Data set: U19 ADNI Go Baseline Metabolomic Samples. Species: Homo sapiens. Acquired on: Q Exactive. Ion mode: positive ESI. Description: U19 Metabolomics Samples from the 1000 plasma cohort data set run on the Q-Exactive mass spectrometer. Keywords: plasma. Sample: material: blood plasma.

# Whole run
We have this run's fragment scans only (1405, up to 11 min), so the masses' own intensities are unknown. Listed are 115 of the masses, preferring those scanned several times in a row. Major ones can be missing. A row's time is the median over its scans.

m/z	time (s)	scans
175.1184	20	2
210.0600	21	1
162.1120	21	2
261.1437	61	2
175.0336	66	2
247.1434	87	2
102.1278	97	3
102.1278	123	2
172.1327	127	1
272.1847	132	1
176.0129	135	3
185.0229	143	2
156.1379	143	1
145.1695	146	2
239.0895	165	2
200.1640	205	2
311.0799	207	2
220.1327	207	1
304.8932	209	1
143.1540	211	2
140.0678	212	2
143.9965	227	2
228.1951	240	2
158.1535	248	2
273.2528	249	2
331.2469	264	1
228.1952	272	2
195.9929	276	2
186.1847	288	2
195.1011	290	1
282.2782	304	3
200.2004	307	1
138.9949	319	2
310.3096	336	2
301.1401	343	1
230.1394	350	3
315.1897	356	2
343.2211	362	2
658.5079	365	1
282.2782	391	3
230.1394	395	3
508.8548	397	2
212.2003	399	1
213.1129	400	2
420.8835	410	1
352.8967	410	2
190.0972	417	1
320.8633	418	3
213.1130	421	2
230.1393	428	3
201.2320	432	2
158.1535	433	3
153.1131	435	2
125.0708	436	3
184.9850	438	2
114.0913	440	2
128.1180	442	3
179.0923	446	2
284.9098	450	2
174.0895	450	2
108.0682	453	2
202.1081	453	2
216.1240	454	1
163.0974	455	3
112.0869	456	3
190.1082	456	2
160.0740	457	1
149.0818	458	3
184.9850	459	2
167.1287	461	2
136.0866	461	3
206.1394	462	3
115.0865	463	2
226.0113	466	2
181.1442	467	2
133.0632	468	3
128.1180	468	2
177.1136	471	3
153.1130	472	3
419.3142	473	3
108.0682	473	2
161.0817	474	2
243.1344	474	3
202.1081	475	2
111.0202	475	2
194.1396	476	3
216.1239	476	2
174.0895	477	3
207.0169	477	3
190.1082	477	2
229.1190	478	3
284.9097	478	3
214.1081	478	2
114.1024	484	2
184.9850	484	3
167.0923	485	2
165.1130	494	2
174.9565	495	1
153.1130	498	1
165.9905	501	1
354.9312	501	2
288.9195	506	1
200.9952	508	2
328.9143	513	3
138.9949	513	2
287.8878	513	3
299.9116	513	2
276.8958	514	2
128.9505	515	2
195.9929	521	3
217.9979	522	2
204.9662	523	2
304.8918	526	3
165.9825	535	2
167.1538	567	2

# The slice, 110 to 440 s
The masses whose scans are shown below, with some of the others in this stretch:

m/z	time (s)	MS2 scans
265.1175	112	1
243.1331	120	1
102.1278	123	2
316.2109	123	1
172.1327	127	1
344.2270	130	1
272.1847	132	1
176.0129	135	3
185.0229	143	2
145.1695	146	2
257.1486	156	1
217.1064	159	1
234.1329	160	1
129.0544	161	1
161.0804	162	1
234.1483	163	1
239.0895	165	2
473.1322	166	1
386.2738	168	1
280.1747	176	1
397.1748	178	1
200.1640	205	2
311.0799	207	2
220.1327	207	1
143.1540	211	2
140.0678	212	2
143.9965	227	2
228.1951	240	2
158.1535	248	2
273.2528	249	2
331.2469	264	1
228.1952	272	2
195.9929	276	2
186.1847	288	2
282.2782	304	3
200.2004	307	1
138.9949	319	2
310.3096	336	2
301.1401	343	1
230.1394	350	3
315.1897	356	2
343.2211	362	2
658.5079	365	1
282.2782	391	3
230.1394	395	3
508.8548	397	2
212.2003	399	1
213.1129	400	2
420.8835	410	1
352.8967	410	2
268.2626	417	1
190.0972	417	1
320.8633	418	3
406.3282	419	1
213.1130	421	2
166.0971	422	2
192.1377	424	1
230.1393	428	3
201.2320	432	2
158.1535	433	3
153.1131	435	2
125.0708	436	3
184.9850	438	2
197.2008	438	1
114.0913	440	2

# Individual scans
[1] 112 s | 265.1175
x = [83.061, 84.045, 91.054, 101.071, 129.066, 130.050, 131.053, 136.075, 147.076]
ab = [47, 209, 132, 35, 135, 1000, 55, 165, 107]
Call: Level 2: Phenylacetylglutamine | C13H16N2O4 | [M+H]+ | NC(=O)CCC(NC(=O)Cc1ccccc1)C(=O)O.
Annotated peaks:
  83.061: C4H7N2+
  84.045: C4H6NO+
  91.054: C7H7+ benzyl/tropylium
  101.071: C4H9N2O+
  129.066: C5H9N2O2+
  130.050: C5H8NO3+ from *C(CCC(N)=O)C(=O)O
  136.075: C8H10NO+ from *NC(=O)Cc1ccccc1
  147.076: C5H11N2O3+ from *NC(CCC(N)=O)C(=O)O

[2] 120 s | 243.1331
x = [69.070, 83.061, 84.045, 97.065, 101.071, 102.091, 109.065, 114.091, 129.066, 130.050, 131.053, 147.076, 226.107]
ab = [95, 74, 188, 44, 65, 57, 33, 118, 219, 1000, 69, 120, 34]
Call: Likely formula C11H18N2O4 ([M+H]+, ion C11H19N2O4+). Likely class: Carboxylic acids and derivatives.
Annotated peaks:
  69.070: C5H9+
  83.061: C4H7N2+
  84.045: C4H6NO+
  97.065: C6H9O+
  101.071: C4H9N2O+
  102.091: C5H12NO+
  114.091: C6H12NO+
  129.066: C5H9N2O2+
  130.050: C5H8NO3+
  147.076: C5H11N2O3+ (loss of C6H8O)

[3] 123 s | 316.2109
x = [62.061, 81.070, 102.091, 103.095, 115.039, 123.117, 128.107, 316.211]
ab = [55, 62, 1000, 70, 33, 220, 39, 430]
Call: Likely formula C16H29NO5 ([M+H]+, ion C16H30NO5+). Likely class: Fatty Acyls.
Annotated peaks:
  62.061: C2H8NO+
  81.070: C6H9+
  102.091: C5H12NO+
  123.117: C9H15+
  316.211: precursor
Possible structures for C16H29NO5 [M+H]+ (probability):
  COC(=O)CCC(=O)OCCN1C(C)(C)CC(O)CC1(C)C 11%
  CC1(C)CC(OC(=O)CCCC(=O)O)CC(C)(C)N1CCO (in silico) 3%
  COC(=O)CCC(=O)OC1CC(C)(C)N(CCO)C(C)(C)C1 (in silico) 3%
  other 83%

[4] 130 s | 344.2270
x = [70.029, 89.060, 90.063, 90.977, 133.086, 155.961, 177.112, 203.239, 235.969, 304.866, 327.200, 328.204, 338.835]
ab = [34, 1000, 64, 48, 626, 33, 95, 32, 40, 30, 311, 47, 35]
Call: heptaethylene glycol, OCCOCCOCCOCCOCCOCCOCCO; C14H30O8, [M+NH4]+. No standard was run. Likely class: Organooxygen compounds.
Annotated peaks:
  89.060: C4H9O2+ from *CCOCCO
  133.086: C6H13O3+ from *CCOCCOCCO
  177.112: C8H17O4+ from *CCOCCOCCOCCO
  327.200: C14H31O8+ (loss of NH3)
Possible structures for C14H30O8 [M+NH4]+ (probability):
  heptaethylene glycol, OCCOCCOCCOCCOCCOCCOCCO 94%
  other 6%

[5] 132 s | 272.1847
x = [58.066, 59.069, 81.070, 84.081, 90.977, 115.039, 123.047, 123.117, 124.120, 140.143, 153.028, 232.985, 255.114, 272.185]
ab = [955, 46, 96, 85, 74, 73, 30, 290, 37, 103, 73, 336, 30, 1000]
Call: Likely formula C14H25NO4 ([M+H]+, ion C14H26NO4+).
Annotated peaks:
  58.066: C3H8N+
  81.070: C6H9+
  84.081: C5H10N+
  115.039: C5H7O3+
  123.117: C9H15+
  140.143: C9H18N+
  272.185: precursor
Possible structures for C14H25NO4 [M+H]+ (probability):
  CC1(C)CC(OC(=O)CCCC(=O)O)CC(C)(C)N1 40%
  COC(=O)CCC(=O)OC1CC(C)(C)NC(C)(C)C1 32%
  CC(CC(=O)OC1CC(C)(C)NC(C)(C)C1)C(=O)O 8%
  other 20%

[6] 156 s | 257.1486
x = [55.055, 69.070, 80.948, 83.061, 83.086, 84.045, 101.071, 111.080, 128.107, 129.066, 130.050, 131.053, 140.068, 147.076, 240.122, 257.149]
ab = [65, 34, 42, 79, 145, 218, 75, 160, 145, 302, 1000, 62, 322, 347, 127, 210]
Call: Likely formula C12H20N2O4 ([M+H]+, ion C12H21N2O4+). Likely class: Carboxylic acids and derivatives.
Annotated peaks:
  55.055: C4H7+
  83.061: C4H7N2+
  83.086: C6H11+
  84.045: C4H6NO+
  101.071: C4H9N2O+
  111.080: C7H11O+
  128.107: C7H14NO+
  129.066: C5H9N2O2+
  130.050: C5H8NO3+
  147.076: C5H11N2O3+
  240.122: C12H18NO4+ (loss of NH3)
  257.149: precursor
Possible structures for C12H20N2O4 [M+H]+ (probability):
  N(2)-[(2E)-3-methylhex-2-enoyl]-glutamine, CCCC(C)=CC(=O)NC(CCC(N)=O)C(=O)O 17%
  5-amino-2-(hept-2-enoylamino)-5-oxopentanoic acid, CCCCC=CC(=O)NC(CCC(N)=O)C(=O)O (in silico) 6%
  other 77%

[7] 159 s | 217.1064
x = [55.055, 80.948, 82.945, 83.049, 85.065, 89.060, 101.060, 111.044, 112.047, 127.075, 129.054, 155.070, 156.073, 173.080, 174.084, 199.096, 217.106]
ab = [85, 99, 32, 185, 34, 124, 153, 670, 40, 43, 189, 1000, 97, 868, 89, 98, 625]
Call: The ion is C10H17O5+.
Annotated peaks:
  55.055: C4H7+
  83.049: C5H7O+
  89.060: C4H9O2+
  101.060: C5H9O2+
  111.044: C6H7O2+
  127.075: C7H11O2+ (loss of C3H6O3)
  129.054: C6H9O3+ (loss of C4H8O2)
  155.070: C8H11O3+ (loss of C2H6O2)
  173.080: C8H13O4+ (loss of C2H4O)
  199.096: C10H15O4+ (loss of H2O)
  217.106: precursor

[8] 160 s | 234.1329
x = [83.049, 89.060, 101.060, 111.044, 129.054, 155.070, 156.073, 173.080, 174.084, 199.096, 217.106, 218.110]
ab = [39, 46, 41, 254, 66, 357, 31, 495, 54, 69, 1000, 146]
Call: The ion is C10H20NO5+.
Annotated peaks:
  89.060: C4H9O2+
  101.060: C5H9O2+
  111.044: C6H7O2+
  129.054: C6H9O3+
  155.070: C8H11O3+
  173.080: C8H13O4+ (loss of C2H7NO)
  199.096: C10H15O4+ (loss of H2O + NH3)
  217.106: C10H17O5+ (loss of NH3)

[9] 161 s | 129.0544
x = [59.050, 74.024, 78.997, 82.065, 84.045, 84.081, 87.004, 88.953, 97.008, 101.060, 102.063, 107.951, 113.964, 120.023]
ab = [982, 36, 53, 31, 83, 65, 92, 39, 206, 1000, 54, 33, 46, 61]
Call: The ion is C6H9O3+. May be an in-source fragment.
Annotated peaks:
  59.050: C3H7O+ (loss of C3H2O2)
  101.060: C5H9O2+ (loss of CO)

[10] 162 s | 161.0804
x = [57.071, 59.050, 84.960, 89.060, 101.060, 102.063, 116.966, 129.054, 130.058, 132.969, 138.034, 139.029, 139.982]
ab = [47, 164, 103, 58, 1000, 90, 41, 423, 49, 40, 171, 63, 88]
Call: Likely formula C7H12O4 ([M+H]+, ion C7H13O4+).
Annotated peaks:
  57.071: C4H9+
  59.050: C3H7O+
  89.060: C4H9O2+ (loss of C3H4O2)
  101.060: C5H9O2+ (loss of C2H4O2)
  129.054: C6H9O3+ (loss of CH4O)
Possible structures for C7H12O4 [M+H]+ (probability):
  Dimethyl glutarate, COC(=O)CCCC(=O)OC 37%
  Methyl hexanedioate, COC(=O)CCCCC(=O)O 4%
  dimethyl 2-methylbutanedioate, COC(=O)CC(C)C(=O)OC 3%
  other 56%

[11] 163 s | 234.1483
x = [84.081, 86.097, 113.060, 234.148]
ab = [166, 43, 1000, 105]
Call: The ion is C14H20NO2+.
Annotated peaks:
  84.081: C5H10N+
  86.097: C5H12N+
  113.060: C6H9O2+
  234.148: precursor

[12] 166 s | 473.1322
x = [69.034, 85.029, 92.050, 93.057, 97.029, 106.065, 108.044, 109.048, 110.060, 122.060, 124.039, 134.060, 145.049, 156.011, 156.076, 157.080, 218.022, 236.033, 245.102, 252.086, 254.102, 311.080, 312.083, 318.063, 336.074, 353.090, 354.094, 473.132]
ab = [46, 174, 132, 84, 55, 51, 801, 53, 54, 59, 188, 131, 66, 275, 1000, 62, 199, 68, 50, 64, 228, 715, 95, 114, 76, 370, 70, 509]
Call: Likely formula C18H24N4O9S ([M+H]+, ion C18H25N4O9S+). Likely class: Benzene and substituted derivatives.
Annotated peaks:
  69.034: C4H5O+
  85.029: C4H5O2+
  92.050: C6H6N+
  97.029: C5H5O2+
  106.065: C7H8N+
  108.044: C6H6NO+
  110.060: C6H8NO+
  122.060: C7H8NO+
  124.039: C6H6NO2+
  134.060: C8H8NO+
  145.049: C6H9O4+
  156.011: C6H6NO2S+
  156.076: C6H10N3O2+
  236.033: C6H10N3O5S+
  252.086: C12H14NO5+
  254.102: C12H16NO5+
  311.080: C12H15N4O4S+
  318.063: C12H16NO7S+
  336.074: C12H18NO8S+
  473.132: precursor
Possible structures for C18H24N4O9S [M+H]+ (probability):
  COc1cc(NS(=O)(=O)c2ccc(NC3OC(CO)C(O)C(O)C3O)cc2)nc(OC)n1 (in silico) 18%
  other 82%

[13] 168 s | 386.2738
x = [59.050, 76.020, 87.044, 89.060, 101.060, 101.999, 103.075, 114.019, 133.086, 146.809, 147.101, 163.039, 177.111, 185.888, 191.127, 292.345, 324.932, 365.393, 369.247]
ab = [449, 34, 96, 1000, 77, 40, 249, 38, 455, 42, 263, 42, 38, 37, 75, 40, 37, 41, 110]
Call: Likely formula C17H36O8 ([M+NH4]+, ion C17H40NO8+).
Annotated peaks:
  59.050: C3H7O+
  87.044: C4H7O2+
  89.060: C4H9O2+
  101.060: C5H9O2+
  103.075: C5H11O2+
  133.086: C6H13O3+
  147.101: C7H15O3+
  191.127: C9H19O4+
  369.247: C17H37O8+ (loss of NH3)

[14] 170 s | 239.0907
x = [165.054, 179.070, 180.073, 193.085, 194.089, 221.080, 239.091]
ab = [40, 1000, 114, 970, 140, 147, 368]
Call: Likely formula C12H14O5 ([M+H]+, ion C12H15O5+).
Annotated peaks:
  179.070: C10H11O3+ (loss of C2H4O2)
  193.085: C11H13O3+ (loss of CH2O2)
  221.080: C12H13O4+ (loss of H2O)
  239.091: precursor
Possible structures for C12H14O5 [M+H]+ (probability):
  3-carboxy-4-methyl-5-propylene-2-furanpropanoic acid, CC=Cc1oc(CCC(=O)O)c(C(=O)O)c1C 40%
  3,4-dimethyl-5-carboxyethyl-2-furanacrylic acid, Cc1c(C=CC(=O)O)oc(CCC(=O)O)c1C 5%
  other 55%

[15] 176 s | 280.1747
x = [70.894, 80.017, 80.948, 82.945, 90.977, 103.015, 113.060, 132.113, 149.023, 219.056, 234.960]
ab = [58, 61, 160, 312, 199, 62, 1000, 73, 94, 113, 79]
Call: Likely formula C12H22O6 ([M+NH4]+, ion C12H26NO6+).
Annotated peaks:
  113.060: C6H9O2+
Possible structures for C12H22O6 [M+NH4]+ (probability):
  C=C(C)C(=O)OCCOCCOCCOCCO 17%
  other 83%

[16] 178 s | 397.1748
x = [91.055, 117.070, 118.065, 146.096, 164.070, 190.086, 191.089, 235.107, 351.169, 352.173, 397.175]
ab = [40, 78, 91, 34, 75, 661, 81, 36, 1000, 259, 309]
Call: Formula C22H24N2O5, ion [M+H]+. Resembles Benazeprilat (O=C(O)CN1C(=O)C(NC(CCc2ccccc2)C(=O)O)CCc2ccccc21) but not peak for peak; possibly an isomer.
Annotated peaks:
  91.055: C7H7+
  117.070: C9H9+
  118.065: C8H8N+
  146.096: C10H12N+
  164.070: C9H10NO2+
  190.086: C11H12NO2+
  235.107: C12H15N2O3+
  351.169: C21H23N2O3+ (loss of CH2O2)
  397.175: precursor

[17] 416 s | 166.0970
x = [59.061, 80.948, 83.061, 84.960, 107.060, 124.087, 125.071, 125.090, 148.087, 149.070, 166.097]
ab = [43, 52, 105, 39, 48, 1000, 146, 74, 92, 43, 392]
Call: Likely formula C8H11N3O ([M+H]+, ion C8H12N3O+).
Annotated peaks:
  59.061: C2H7N2+
  83.061: C4H7N2+ (loss of C4H5NO)
  107.060: C6H7N2+ (loss of C2H5NO)
  124.087: C6H10N3+ (loss of C2H2O)
  125.071: C6H9N2O+ (loss of C2H3N)
  148.087: C8H10N3+ (loss of H2O)
  149.070: C8H9N2O+ (loss of NH3)
  166.097: precursor
Possible structures for C8H11N3O [M+H]+ (probability):
  N-(2,5-dimethylpyrimidin-4-yl)acetamide, CC(=O)Nc1nc(C)ncc1C (in silico) 9%
  CC(=O)Nc1cnc(C)nc1C (in silico) 4%
  CC(=O)Nc1nc(C)cnc1C (in silico) 4%
  other 83%

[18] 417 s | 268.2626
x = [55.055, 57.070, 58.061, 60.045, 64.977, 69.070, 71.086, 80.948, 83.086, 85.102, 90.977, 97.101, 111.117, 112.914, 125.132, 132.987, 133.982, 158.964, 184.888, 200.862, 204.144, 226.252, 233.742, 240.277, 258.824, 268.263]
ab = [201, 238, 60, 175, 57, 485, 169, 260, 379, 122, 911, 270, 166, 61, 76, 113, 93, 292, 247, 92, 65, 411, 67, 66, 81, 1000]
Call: Ion formula probably C17H34NO+.
Annotated peaks:
  55.055: C4H7+
  57.070: C4H9+
  60.045: C2H6NO+
  69.070: C5H9+
  71.086: C5H11+
  83.086: C6H11+
  85.102: C6H13+
  97.101: C7H13+
  111.117: C8H15+
  125.132: C9H17+
  226.252: C15H32N+ (loss of C2H2O)
  268.263: precursor
Possible structures for C17H33NO [M+H]+ (probability):
  N-[(E)-pentadec-2-enyl]acetamide, CCCCCCCCCCCCC=CCNC(C)=O 37%
  other 63%

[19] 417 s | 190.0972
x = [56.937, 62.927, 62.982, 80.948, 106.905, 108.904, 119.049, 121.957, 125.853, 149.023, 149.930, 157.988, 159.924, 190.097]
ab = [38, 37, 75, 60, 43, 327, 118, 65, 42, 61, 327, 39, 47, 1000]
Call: Reads as inorganic or metal-containing ion. This scan alone may not settle the call.

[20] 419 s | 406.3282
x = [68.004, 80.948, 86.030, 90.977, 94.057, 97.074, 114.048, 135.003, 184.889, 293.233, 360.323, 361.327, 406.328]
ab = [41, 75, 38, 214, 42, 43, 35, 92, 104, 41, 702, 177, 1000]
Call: Likely formula C23H45NO3 ([M+Na]+, ion C23H45NNaO3+). Another ion of the same compound would help confirm this.
Annotated peaks:
  360.323: C22H43NNaO+ (loss of CH2O2)
  406.328: precursor

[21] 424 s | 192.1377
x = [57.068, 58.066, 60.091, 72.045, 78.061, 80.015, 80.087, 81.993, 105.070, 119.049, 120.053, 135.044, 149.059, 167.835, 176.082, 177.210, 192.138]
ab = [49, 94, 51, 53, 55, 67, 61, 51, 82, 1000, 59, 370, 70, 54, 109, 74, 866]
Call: The ion is C12H18NO+.
Annotated peaks:
  58.066: C3H8N+
  72.045: C3H6NO+
  105.070: C8H9+ (loss of C4H9NO)
  119.049: C8H7O+ (loss of C4H11N)
  192.138: precursor

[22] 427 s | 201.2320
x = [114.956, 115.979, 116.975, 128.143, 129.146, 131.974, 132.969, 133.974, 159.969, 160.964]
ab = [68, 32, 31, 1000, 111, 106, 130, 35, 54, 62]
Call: Likely formula C12H28N2 ([M+H]+, ion C12H29N2+). Likely class: Organonitrogen compounds.
Annotated peaks:
  128.143: C8H18N+ (loss of C4H11N)
Possible structures for C12H28N2 [M+H]+ (probability):
  N,N,N',N'-tetraethylbutane-1,4-diamine, CCN(CC)CCCCN(CC)CC 34%
  other 66%

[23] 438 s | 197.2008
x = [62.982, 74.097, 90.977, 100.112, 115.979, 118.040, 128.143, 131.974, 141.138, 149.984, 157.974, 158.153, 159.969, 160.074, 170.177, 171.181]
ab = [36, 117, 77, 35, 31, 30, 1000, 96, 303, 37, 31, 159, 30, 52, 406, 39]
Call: The ion is C12H25N2+.
Annotated peaks:
  74.097: C4H12N+
  128.143: C8H18N+ (loss of C4H7N)
  141.138: C8H17N2+ (loss of C4H8)

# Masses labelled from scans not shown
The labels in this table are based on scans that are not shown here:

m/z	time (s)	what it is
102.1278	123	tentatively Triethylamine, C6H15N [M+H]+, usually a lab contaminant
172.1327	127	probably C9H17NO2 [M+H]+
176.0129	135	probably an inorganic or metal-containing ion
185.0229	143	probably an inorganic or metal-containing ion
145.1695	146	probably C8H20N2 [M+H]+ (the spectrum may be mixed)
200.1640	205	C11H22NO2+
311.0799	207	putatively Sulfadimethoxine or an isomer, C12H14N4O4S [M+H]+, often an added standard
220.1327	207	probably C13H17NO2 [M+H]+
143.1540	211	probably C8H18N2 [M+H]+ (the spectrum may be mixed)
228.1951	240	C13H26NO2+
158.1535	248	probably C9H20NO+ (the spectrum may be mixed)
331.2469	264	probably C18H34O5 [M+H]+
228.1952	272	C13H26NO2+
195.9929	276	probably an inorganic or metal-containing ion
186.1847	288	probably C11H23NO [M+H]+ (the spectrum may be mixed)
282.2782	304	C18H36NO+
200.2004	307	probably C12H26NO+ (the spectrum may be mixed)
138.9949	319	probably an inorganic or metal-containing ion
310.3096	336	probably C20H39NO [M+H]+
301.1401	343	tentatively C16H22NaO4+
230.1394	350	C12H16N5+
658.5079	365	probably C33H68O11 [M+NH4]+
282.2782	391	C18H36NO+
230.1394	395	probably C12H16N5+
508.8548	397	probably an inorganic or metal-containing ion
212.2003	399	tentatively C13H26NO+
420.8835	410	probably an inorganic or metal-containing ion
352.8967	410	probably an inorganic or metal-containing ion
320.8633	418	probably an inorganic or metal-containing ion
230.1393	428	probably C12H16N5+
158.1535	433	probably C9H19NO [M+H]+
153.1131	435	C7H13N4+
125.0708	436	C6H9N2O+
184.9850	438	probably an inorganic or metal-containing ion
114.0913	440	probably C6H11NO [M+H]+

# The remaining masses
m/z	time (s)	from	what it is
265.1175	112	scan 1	putatively Phenylacetylglutamine, C13H16N2O4 [M+H]+
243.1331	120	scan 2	probably C11H18N2O4 [M+H]+
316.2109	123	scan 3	probably C16H29NO5 [M+H]+
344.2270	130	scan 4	heptaethylene glycol, C14H30O8 [M+NH4]+, usually a lab contaminant
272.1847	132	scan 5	probably C14H25NO4 [M+H]+
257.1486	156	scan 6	probably C12H20N2O4 [M+H]+
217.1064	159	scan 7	C10H17O5+
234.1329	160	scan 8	C10H20NO5+
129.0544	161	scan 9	C6H9O3+
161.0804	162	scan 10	probably C7H12O4 [M+H]+
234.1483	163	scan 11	C14H20NO2+
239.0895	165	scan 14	probably C12H14O5 [M+H]+
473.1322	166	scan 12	probably C18H24N4O9S [M+H]+
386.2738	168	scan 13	probably C17H36O8 [M+NH4]+
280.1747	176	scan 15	probably C12H22O6 [M+NH4]+
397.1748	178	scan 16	tentatively Benazeprilat or an isomer, C22H24N2O5 [M+H]+
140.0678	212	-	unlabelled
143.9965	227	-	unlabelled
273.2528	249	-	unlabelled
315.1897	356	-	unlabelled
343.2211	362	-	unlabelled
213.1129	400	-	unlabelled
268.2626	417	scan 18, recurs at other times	tentatively C17H34NO+ (perhaps background, or a peak's tail)
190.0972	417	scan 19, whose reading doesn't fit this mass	unlabelled
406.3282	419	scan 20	probably C23H45NO3 [M+Na]+
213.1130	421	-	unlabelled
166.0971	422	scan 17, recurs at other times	probably C8H11N3O [M+H]+ (perhaps background, or a peak's tail)
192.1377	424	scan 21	C12H18NO+
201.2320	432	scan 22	probably C12H28N2 [M+H]+
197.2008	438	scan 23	C12H25N2+